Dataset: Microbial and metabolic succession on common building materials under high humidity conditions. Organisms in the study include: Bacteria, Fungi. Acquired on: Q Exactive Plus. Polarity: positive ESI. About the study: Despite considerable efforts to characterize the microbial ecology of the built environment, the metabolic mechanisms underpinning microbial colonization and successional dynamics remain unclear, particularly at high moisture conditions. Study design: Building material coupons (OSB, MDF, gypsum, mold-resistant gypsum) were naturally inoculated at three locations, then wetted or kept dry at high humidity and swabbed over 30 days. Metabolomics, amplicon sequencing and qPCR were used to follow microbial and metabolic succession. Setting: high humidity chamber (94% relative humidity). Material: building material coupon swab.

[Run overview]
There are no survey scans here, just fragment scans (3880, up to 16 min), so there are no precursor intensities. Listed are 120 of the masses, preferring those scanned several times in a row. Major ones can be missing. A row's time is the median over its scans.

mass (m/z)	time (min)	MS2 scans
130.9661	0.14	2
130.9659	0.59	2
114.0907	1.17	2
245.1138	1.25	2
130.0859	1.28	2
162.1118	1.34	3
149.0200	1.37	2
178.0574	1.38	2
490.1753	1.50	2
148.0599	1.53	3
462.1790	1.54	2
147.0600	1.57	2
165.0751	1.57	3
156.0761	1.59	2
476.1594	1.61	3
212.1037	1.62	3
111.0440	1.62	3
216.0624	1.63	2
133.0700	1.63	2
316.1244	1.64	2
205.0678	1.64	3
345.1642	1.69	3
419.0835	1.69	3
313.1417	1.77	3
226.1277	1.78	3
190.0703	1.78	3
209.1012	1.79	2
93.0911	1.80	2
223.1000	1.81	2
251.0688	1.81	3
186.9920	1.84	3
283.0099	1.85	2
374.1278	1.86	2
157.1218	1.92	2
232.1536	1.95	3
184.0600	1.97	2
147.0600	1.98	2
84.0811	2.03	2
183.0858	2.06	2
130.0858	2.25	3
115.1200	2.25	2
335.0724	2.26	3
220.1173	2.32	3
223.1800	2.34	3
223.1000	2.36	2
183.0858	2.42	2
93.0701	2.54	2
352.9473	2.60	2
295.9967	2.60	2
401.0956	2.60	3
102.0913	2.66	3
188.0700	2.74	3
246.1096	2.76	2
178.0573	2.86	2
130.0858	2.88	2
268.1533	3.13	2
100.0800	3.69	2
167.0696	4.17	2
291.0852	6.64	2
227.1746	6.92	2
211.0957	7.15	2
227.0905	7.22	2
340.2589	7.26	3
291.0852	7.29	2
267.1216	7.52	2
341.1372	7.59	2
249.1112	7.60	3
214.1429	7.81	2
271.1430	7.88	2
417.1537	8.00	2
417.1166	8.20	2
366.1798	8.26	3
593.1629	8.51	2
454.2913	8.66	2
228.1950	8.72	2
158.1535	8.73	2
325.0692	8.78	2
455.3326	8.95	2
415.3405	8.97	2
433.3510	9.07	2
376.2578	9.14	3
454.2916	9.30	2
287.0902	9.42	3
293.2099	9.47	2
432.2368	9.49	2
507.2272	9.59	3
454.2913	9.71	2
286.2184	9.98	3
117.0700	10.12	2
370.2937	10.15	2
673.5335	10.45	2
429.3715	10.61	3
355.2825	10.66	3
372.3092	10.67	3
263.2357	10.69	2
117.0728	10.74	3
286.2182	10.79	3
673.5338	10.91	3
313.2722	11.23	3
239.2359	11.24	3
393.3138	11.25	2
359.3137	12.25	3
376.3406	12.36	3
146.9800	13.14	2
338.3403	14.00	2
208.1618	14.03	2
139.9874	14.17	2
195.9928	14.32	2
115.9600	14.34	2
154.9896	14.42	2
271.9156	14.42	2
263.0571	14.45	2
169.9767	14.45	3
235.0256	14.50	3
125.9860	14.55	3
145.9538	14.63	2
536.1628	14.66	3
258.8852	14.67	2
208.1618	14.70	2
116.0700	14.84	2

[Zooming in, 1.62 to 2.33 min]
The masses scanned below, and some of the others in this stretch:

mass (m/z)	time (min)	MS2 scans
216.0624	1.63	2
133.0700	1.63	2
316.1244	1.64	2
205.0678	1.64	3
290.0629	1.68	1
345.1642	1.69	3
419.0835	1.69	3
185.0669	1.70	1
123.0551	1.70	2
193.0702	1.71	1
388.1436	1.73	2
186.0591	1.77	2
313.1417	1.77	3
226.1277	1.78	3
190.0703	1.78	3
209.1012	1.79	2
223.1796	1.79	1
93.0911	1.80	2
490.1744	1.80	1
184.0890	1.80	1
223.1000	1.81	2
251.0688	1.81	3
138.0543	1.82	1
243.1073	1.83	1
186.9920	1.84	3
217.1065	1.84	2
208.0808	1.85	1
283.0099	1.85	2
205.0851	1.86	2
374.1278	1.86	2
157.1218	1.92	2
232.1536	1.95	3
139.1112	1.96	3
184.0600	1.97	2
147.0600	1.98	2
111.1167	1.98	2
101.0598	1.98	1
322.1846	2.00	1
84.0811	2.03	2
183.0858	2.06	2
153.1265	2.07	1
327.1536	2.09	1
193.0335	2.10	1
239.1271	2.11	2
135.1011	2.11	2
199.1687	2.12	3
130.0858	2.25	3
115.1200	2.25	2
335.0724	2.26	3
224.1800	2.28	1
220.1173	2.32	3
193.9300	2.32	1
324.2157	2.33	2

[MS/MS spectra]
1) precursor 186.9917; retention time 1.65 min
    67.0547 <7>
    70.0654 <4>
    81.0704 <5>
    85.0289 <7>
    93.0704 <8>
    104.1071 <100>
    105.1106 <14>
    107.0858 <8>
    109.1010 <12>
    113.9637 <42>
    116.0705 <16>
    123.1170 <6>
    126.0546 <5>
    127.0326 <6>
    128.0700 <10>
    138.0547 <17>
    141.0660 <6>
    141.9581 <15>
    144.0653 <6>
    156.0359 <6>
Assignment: Reads as iron adduct ion (FeC5H9NO3+). A better scan would help confirm this. (p = 0.84)

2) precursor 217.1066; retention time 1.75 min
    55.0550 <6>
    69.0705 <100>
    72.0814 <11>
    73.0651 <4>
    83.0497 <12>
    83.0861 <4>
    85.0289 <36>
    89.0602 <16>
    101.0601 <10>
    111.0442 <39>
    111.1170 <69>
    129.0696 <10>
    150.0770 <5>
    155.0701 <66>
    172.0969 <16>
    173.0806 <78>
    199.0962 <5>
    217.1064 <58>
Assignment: Ion formula probably C10H17O5+. (p = 0.77).
Structure candidates, most likely first: Lactone G (AA-DEG), O=C1CCCCC(=O)OCCOCCO1 as [M+H]+, p=0.20; bis(2-hydroxyethyl) hexanedioate, O=C(CCCCC(=O)OCCO)OCCO as [M+H-H2O]+, p=0.08; none of these, p=0.72
Fragment ions: 55.0550 C4H7+; 69.0705 C5H9+; 73.0651 C4H9O+; 83.0497 C5H7O+; 83.0861 C6H11+; 85.0289 C4H5O2+; 89.0602 C4H9O2+; 101.0601 C5H9O2+; 111.0442 C6H7O2+; 111.1170 C8H15+; 155.0701 C8H11O3+ (loss of C2H6O2); 173.0806 C8H13O4+ (loss of C2H4O); 199.0962 C10H15O4+ (loss of H2O); 217.1064 precursor

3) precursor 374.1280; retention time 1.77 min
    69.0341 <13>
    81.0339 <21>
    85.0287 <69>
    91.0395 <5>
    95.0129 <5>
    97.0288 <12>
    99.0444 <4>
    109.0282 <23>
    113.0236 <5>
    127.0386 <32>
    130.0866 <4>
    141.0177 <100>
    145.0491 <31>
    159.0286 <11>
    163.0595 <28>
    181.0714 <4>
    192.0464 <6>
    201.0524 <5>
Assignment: Ion C12H24NO12+, likely [M+NH4]+ of C12H20O12; structure open. (p = 0.95). Class: Organooxygen compounds.
Fragment ions: 69.0341 C4H5O+; 81.0339 C5H5O+; 85.0287 C4H5O2+; 91.0395 C3H7O3+; 95.0129 C5H3O2+; 97.0288 C5H5O2+; 99.0444 C5H7O2+; 109.0282 C6H5O2+; 113.0236 C5H5O3+; 127.0386 C6H7O3+; 141.0177 C6H5O4+; 145.0491 C6H9O4+; 159.0286 C6H7O5+; 163.0595 C6H11O5+; 181.0714 C6H13O6+

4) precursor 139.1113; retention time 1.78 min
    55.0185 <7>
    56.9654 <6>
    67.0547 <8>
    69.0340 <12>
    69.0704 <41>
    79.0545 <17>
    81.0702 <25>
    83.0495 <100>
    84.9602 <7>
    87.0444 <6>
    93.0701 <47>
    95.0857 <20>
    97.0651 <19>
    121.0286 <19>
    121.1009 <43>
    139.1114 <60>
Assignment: The ion is C9H15O+. (p = 1.00).
Fragment ions: 55.0185 C3H3O+ (loss of C6H12); 67.0547 C5H7+ (loss of C4H8O); 69.0340 C4H5O+ (loss of C5H10); 69.0704 C5H9+ (loss of C4H6O); 79.0545 C6H7+ (loss of C3H8O); 81.0702 C6H9+ (loss of C3H6O); 83.0495 C5H7O+ (loss of C4H8); 93.0701 C7H9+ (loss of C2H6O); 95.0857 C7H11+ (loss of C2H4O); 97.0651 C6H9O+ (loss of C3H6); 121.1009 C9H13+ (loss of H2O); 139.1114 precursor

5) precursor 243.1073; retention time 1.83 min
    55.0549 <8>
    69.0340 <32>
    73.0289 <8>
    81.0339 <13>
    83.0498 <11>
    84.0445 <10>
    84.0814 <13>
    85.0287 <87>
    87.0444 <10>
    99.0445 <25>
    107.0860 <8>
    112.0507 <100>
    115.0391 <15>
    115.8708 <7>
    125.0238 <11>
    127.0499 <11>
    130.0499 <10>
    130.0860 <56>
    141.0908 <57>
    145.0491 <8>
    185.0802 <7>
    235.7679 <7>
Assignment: Ranked ion formulas (unconfirmed): C9H15N4O4+, score 0.22. By mass alone: 130.0860 C6H12NO2+, 130.0499 C5H8NO3+, 127.0499 C5H7N2O2+, 125.0238 C6H5O3+, 107.0860 C8H11+, 99.0445 C5H7O2+, 84.0445 C4H6NO+, 83.0498 C5H7O+, 81.0339 C5H5O+, 73.0289 C3H5O2+, 69.0340 C4H5O+, 55.0549 C4H7+.

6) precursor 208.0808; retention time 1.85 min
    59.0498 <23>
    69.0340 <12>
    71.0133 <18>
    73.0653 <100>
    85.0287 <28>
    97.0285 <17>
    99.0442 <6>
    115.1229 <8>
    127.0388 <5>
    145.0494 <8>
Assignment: The ion is C7H14NO6+. (p = 1.00).
Fragment ions: 59.0498 C3H7O+; 69.0340 C4H5O+; 71.0133 C3H3O2+; 73.0653 C4H9O+; 85.0287 C4H5O2+; 97.0285 C5H5O2+; 99.0442 C5H7O2+; 127.0388 C6H7O3+; 145.0494 C6H9O4+ (loss of CH5NO2)

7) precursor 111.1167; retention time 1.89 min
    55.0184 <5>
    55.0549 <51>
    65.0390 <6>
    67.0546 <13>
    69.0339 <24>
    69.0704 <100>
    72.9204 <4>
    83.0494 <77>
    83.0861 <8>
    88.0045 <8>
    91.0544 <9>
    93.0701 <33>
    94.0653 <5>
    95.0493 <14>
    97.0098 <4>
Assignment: The ion is C8H15+. (p = 1.00).
Fragment ions: 55.0549 C4H7+ (loss of C4H8); 67.0546 C5H7+ (loss of C3H8); 69.0704 C5H9+ (loss of C3H6); 83.0861 C6H11+ (loss of C2H4)

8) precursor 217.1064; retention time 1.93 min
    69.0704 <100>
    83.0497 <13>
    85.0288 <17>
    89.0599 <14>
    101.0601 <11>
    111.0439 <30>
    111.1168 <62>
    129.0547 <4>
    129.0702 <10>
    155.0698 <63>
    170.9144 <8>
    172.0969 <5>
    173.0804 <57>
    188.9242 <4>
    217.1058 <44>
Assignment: Ion C10H17O5+, likely [M+H]+ of C10H16O5; structure open. (p = 0.86).
Fragment ions: 69.0704 C5H9+; 83.0497 C5H7O+; 85.0288 C4H5O2+; 89.0599 C4H9O2+; 101.0601 C5H9O2+; 111.0439 C6H7O2+; 111.1168 C8H15+; 129.0547 C6H9O3+ (loss of C4H8O2); 155.0698 C8H11O3+ (loss of C2H6O2); 173.0804 C8H13O4+ (loss of C2H4O); 217.1058 precursor

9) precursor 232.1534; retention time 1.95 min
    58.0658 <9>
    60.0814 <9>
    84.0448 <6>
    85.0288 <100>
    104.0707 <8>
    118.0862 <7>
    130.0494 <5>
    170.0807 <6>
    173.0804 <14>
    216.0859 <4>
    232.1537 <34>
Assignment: CAR 4:0, C11H21NO4, [M+H]+; acylcarnitine by its class-specific fragments.
Fragment ions: 58.0658 C3H8N+; 60.0814 C3H10N+; 84.0448 C4H6NO+; 85.0288 C4H5O2+; 104.0707 C4H10NO2+; 118.0862 C5H12NO2+; 130.0494 C5H8NO3+; 170.0807 C8H12NO3+; 173.0804 C8H13O4+ (loss of C3H9N); 232.1537 precursor

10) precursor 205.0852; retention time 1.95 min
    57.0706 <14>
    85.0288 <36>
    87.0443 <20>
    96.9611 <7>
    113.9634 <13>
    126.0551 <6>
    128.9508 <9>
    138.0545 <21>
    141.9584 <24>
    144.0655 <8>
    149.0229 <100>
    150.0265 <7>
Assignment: The ion is C12H13O3+. May be an in-source fragment. (p = 0.96).
Fragment ions: 57.0706 C4H9+; 85.0288 C4H5O2+; 87.0443 C4H7O2+; 149.0229 C8H5O3+ (loss of C4H8)

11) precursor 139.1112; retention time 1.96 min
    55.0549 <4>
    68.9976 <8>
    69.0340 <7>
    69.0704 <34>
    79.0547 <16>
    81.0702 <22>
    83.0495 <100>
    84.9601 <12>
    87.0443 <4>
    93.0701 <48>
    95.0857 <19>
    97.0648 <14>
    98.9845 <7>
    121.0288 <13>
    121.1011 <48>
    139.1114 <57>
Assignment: The ion is C9H15O+. (p = 1.00).
Fragment ions: 55.0549 C4H7+ (loss of C5H8O); 69.0340 C4H5O+ (loss of C5H10); 69.0704 C5H9+ (loss of C4H6O); 79.0547 C6H7+ (loss of C3H8O); 81.0702 C6H9+ (loss of C3H6O); 83.0495 C5H7O+ (loss of C4H8); 93.0701 C7H9+ (loss of C2H6O); 95.0857 C7H11+ (loss of C2H4O); 97.0648 C6H9O+ (loss of C3H6); 121.1011 C9H13+ (loss of H2O); 139.1114 precursor

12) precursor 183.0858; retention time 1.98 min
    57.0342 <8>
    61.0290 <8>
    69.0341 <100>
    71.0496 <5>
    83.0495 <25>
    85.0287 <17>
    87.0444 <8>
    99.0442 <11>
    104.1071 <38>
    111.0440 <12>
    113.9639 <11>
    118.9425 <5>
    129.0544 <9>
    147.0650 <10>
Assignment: C6H14O6, [M+H]+: Mannitol or an isomer (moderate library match). OCC(O)C(O)C(O)C(O)CO.
Fragment ions: 57.0342 C3H5O+; 61.0290 C2H5O2+; 69.0341 C4H5O+; 71.0496 C4H7O+; 83.0495 C5H7O+; 85.0287 C4H5O2+; 87.0444 C4H7O2+; 99.0442 C5H7O2+; 111.0440 C6H7O2+; 129.0544 C6H9O3+ (loss of 3 H2O); 147.0650 C6H11O4+ (loss of 2 H2O)

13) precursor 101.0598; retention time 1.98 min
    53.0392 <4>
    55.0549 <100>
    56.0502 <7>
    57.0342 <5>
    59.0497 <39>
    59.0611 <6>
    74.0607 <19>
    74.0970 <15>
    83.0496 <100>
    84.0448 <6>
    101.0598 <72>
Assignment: The ion is C5H9O2+. May be an in-source fragment. (p = 1.00).
Fragment ions: 53.0392 C4H5+ (loss of CH4O2); 55.0549 C4H7+ (loss of CH2O2); 57.0342 C3H5O+ (loss of C2H4O); 59.0497 C3H7O+ (loss of C2H2O); 83.0496 C5H7O+ (loss of H2O); 101.0598 precursor

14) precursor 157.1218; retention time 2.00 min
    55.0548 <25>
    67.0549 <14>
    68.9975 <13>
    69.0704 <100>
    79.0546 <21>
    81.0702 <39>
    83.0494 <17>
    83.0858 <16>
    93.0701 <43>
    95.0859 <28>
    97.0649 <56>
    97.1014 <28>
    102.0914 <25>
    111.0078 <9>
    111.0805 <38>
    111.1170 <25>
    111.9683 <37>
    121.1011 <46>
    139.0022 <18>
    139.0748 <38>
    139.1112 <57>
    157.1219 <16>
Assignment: Ion C9H17O2+, likely [M+H]+ of C9H16O2; structure open. (p = 0.96).
Structure candidates for C9H16O2 [M+H]+, most likely first: Delta-nonalactone, CCCCC1CCCC(=O)O1, p=0.11; Hept-trans-2-en-1-yl acetate, CCCCC=CCOC(C)=O, p=0.07; Allyl hexanoate, C=CCOC(=O)CCCCC, p=0.07; hex-2-en-1-yl propanoate, CCCC=CCOC(=O)CC, p=0.04; none of these, p=0.71
Fragment ions: 55.0548 C4H7+; 67.0549 C5H7+ (loss of C4H10O2); 69.0704 C5H9+ (loss of C4H8O2); 79.0546 C6H7+; 81.0702 C6H9+ (loss of C3H8O2); 83.0494 C5H7O+ (loss of C4H10O); 83.0858 C6H11+ (loss of C3H6O2); 93.0701 C7H9+; 95.0859 C7H11+ (loss of C2H6O2); 97.0649 C6H9O+ (loss of C3H8O); 97.1014 C7H13+ (loss of C2H4O2); 111.0805 C7H11O+ (loss of C2H6O); 111.1170 C8H15+ (loss of CH2O2); 121.1011 C9H13+ (loss of 2 H2O); 139.1112 C9H15O+ (loss of H2O); 157.1219 precursor

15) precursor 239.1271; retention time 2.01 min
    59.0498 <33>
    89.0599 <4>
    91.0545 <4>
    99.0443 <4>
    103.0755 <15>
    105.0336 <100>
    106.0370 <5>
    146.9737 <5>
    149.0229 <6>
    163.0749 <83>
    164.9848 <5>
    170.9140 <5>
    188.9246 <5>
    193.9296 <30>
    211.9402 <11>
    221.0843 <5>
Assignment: Ion C13H19O4+, likely [M+H]+ of C13H18O4; structure open. (p = 0.96).
Structure candidates for C13H18O4 [M+H]+, most likely first: 2-[2-(2-methoxyethoxy)ethoxy]-1-phenylethanone, COCCOCCOCC(=O)c1ccccc1, p=0.14; 1-(2-hydroxypropoxy)propan-2-yl benzoate, CC(O)COCC(C)OC(=O)c1ccccc1, p=0.09; none of these, p=0.77
Fragment ions: 59.0498 C3H7O+; 89.0599 C4H9O2+; 91.0545 C7H7+; 99.0443 C5H7O2+; 103.0755 C5H11O2+; 105.0336 C7H5O+; 163.0749 C10H11O2+ (loss of C3H8O2)

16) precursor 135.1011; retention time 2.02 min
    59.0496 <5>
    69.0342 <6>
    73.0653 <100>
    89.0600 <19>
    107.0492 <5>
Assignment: The ion is C6H15O3+. (p = 1.00). Class: Organooxygen compounds. May be an in-source fragment.
Fragment ions: 59.0496 C3H7O+ (loss of C3H8O2); 69.0342 C4H5O+; 73.0653 C4H9O+ (loss of C2H6O2); 89.0600 C4H9O2+ (loss of C2H6O)

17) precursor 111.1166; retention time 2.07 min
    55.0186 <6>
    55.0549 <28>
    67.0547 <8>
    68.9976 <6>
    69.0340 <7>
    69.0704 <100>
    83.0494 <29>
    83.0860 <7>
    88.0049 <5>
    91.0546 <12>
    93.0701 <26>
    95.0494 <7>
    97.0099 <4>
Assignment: The ion is C8H15+. (p = 1.00).
Fragment ions: 55.0549 C4H7+ (loss of C4H8); 67.0547 C5H7+ (loss of C3H8); 69.0704 C5H9+ (loss of C3H6); 83.0860 C6H11+ (loss of C2H4)

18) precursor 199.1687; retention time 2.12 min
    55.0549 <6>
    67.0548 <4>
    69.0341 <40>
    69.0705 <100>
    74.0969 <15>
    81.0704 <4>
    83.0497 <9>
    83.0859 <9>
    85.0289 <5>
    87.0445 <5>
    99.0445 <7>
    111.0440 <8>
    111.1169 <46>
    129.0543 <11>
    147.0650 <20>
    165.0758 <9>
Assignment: The ion is C12H23O2+. (p = 0.91).
Fragment ions: 55.0549 C4H7+; 67.0548 C5H7+; 69.0341 C4H5O+; 69.0705 C5H9+; 81.0704 C6H9+; 83.0497 C5H7O+; 83.0859 C6H11+; 85.0289 C4H5O2+; 87.0445 C4H7O2+; 99.0445 C5H7O2+; 111.1169 C8H15+ (loss of C4H8O2)

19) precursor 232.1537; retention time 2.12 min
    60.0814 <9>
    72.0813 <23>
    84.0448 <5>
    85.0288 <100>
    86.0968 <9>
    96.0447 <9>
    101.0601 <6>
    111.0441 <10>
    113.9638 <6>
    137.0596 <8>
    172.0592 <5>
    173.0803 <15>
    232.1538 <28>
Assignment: Lipid: CAR 4:0 (C11H21NO4, [M+H]+).
Fragment ions: 60.0814 C3H10N+; 72.0813 C4H10N+; 84.0448 C4H6NO+; 85.0288 C4H5O2+; 86.0968 C5H12N+; 96.0447 C5H6NO+; 101.0601 C5H9O2+; 111.0441 C6H7O2+; 137.0596 C8H9O2+; 173.0803 C8H13O4+ (loss of C3H9N); 232.1538 precursor

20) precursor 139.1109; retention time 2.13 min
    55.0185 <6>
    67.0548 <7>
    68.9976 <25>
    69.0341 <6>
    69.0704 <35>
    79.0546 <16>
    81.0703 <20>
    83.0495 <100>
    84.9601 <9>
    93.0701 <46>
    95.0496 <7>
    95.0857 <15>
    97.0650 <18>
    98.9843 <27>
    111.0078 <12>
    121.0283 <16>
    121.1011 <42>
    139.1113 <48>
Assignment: The ion is C9H15O+. (p = 1.00).
Fragment ions: 55.0185 C3H3O+ (loss of C6H12); 67.0548 C5H7+ (loss of C4H8O); 69.0341 C4H5O+ (loss of C5H10); 69.0704 C5H9+ (loss of C4H6O); 79.0546 C6H7+ (loss of C3H8O); 81.0703 C6H9+ (loss of C3H6O); 83.0495 C5H7O+ (loss of C4H8); 93.0701 C7H9+ (loss of C2H6O); 95.0496 C6H7O+ (loss of C3H8); 95.0857 C7H11+ (loss of C2H4O); 97.0650 C6H9O+ (loss of C3H6); 121.1011 C9H13+ (loss of H2O); 139.1113 precursor

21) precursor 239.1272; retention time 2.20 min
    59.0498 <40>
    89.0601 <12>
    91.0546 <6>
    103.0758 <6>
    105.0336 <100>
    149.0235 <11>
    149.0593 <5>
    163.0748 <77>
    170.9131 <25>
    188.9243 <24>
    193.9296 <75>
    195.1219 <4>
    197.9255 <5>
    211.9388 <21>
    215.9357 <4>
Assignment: Ion C13H19O4+, likely [M+H]+ of C13H18O4; structure open. (p = 0.93).
Structure candidates for C13H18O4 [M+H]+, most likely first: 2-[2-(2-methoxyethoxy)ethoxy]-1-phenylethanone, COCCOCCOCC(=O)c1ccccc1, p=0.14; 1-(2-hydroxypropoxy)propan-2-yl benzoate, CC(O)COCC(C)OC(=O)c1ccccc1, p=0.09; none of these, p=0.77
Fragment ions: 59.0498 C3H7O+; 89.0601 C4H9O2+; 91.0546 C7H7+; 103.0758 C5H11O2+; 105.0336 C7H5O+; 149.0593 C9H9O2+ (loss of C4H10O2); 163.0748 C10H11O2+ (loss of C3H8O2)

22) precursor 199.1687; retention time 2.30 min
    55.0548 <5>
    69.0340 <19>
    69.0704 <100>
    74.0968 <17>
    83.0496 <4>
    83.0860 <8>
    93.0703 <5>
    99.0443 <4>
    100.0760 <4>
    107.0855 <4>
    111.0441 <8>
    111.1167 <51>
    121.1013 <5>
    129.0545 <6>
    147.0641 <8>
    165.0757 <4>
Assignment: The ion is C12H23O2+. (p = 1.00).
Fragment ions: 55.0548 C4H7+; 69.0340 C4H5O+; 69.0704 C5H9+; 83.0496 C5H7O+; 83.0860 C6H11+; 93.0703 C7H9+; 99.0443 C5H7O2+; 107.0855 C8H11+; 111.1167 C8H15+ (loss of C4H8O2); 121.1013 C9H13+

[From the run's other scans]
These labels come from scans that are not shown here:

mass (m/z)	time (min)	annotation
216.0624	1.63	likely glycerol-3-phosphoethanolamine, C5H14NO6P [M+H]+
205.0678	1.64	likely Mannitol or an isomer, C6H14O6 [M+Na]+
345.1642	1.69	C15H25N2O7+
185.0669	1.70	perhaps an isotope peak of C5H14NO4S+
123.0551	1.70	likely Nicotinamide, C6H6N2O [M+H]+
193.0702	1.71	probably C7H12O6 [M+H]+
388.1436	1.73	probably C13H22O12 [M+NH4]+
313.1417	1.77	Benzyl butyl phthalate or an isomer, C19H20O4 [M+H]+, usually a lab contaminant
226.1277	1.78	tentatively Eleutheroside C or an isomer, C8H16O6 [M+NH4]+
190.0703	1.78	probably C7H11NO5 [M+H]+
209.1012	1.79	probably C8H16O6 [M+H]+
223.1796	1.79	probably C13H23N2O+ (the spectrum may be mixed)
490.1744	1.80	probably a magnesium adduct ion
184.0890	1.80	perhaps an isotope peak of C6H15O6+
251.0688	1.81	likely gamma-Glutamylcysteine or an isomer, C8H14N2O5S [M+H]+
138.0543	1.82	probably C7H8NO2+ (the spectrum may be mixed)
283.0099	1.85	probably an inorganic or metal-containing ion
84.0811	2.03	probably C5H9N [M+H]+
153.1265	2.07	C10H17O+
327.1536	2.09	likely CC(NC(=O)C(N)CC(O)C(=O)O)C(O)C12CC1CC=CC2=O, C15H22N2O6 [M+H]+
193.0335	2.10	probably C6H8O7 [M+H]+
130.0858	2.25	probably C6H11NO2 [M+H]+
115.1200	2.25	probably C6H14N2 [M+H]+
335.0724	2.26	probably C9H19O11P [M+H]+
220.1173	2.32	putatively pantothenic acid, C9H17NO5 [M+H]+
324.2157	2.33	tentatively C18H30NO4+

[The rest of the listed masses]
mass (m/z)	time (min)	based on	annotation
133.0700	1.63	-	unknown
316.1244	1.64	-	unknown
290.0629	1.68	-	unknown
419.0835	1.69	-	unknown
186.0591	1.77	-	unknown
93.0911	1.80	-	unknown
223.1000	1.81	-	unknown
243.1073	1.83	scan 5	unknown
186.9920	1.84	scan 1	probably an iron adduct ion
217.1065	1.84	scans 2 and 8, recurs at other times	probably C10H16O5 [M+H]+ (perhaps background, or a peak's tail)
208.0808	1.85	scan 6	C7H14NO6+
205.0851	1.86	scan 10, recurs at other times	C12H13O3+ (perhaps background, or a peak's tail)
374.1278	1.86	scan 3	probably C12H20O12 [M+NH4]+
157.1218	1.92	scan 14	probably C9H16O2 [M+H]+
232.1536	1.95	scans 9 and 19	CAR 4:0, C11H21NO4 [M+H]+
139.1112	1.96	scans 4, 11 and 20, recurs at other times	C9H15O+ (perhaps background, or a peak's tail)
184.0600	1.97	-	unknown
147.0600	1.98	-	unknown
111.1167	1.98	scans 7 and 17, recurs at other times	C8H15+ (perhaps background, or a peak's tail)
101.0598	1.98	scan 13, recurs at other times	C5H9O2+ (perhaps background, or a peak's tail)
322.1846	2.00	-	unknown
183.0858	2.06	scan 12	tentatively Mannitol or an isomer, C6H14O6 [M+H]+
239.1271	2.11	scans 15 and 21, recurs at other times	probably C13H18O4 [M+H]+ (perhaps background, or a peak's tail)
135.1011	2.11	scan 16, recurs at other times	C6H15O3+ (perhaps background, or a peak's tail)
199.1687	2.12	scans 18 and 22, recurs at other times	C12H23O2+ (perhaps background, or a peak's tail)
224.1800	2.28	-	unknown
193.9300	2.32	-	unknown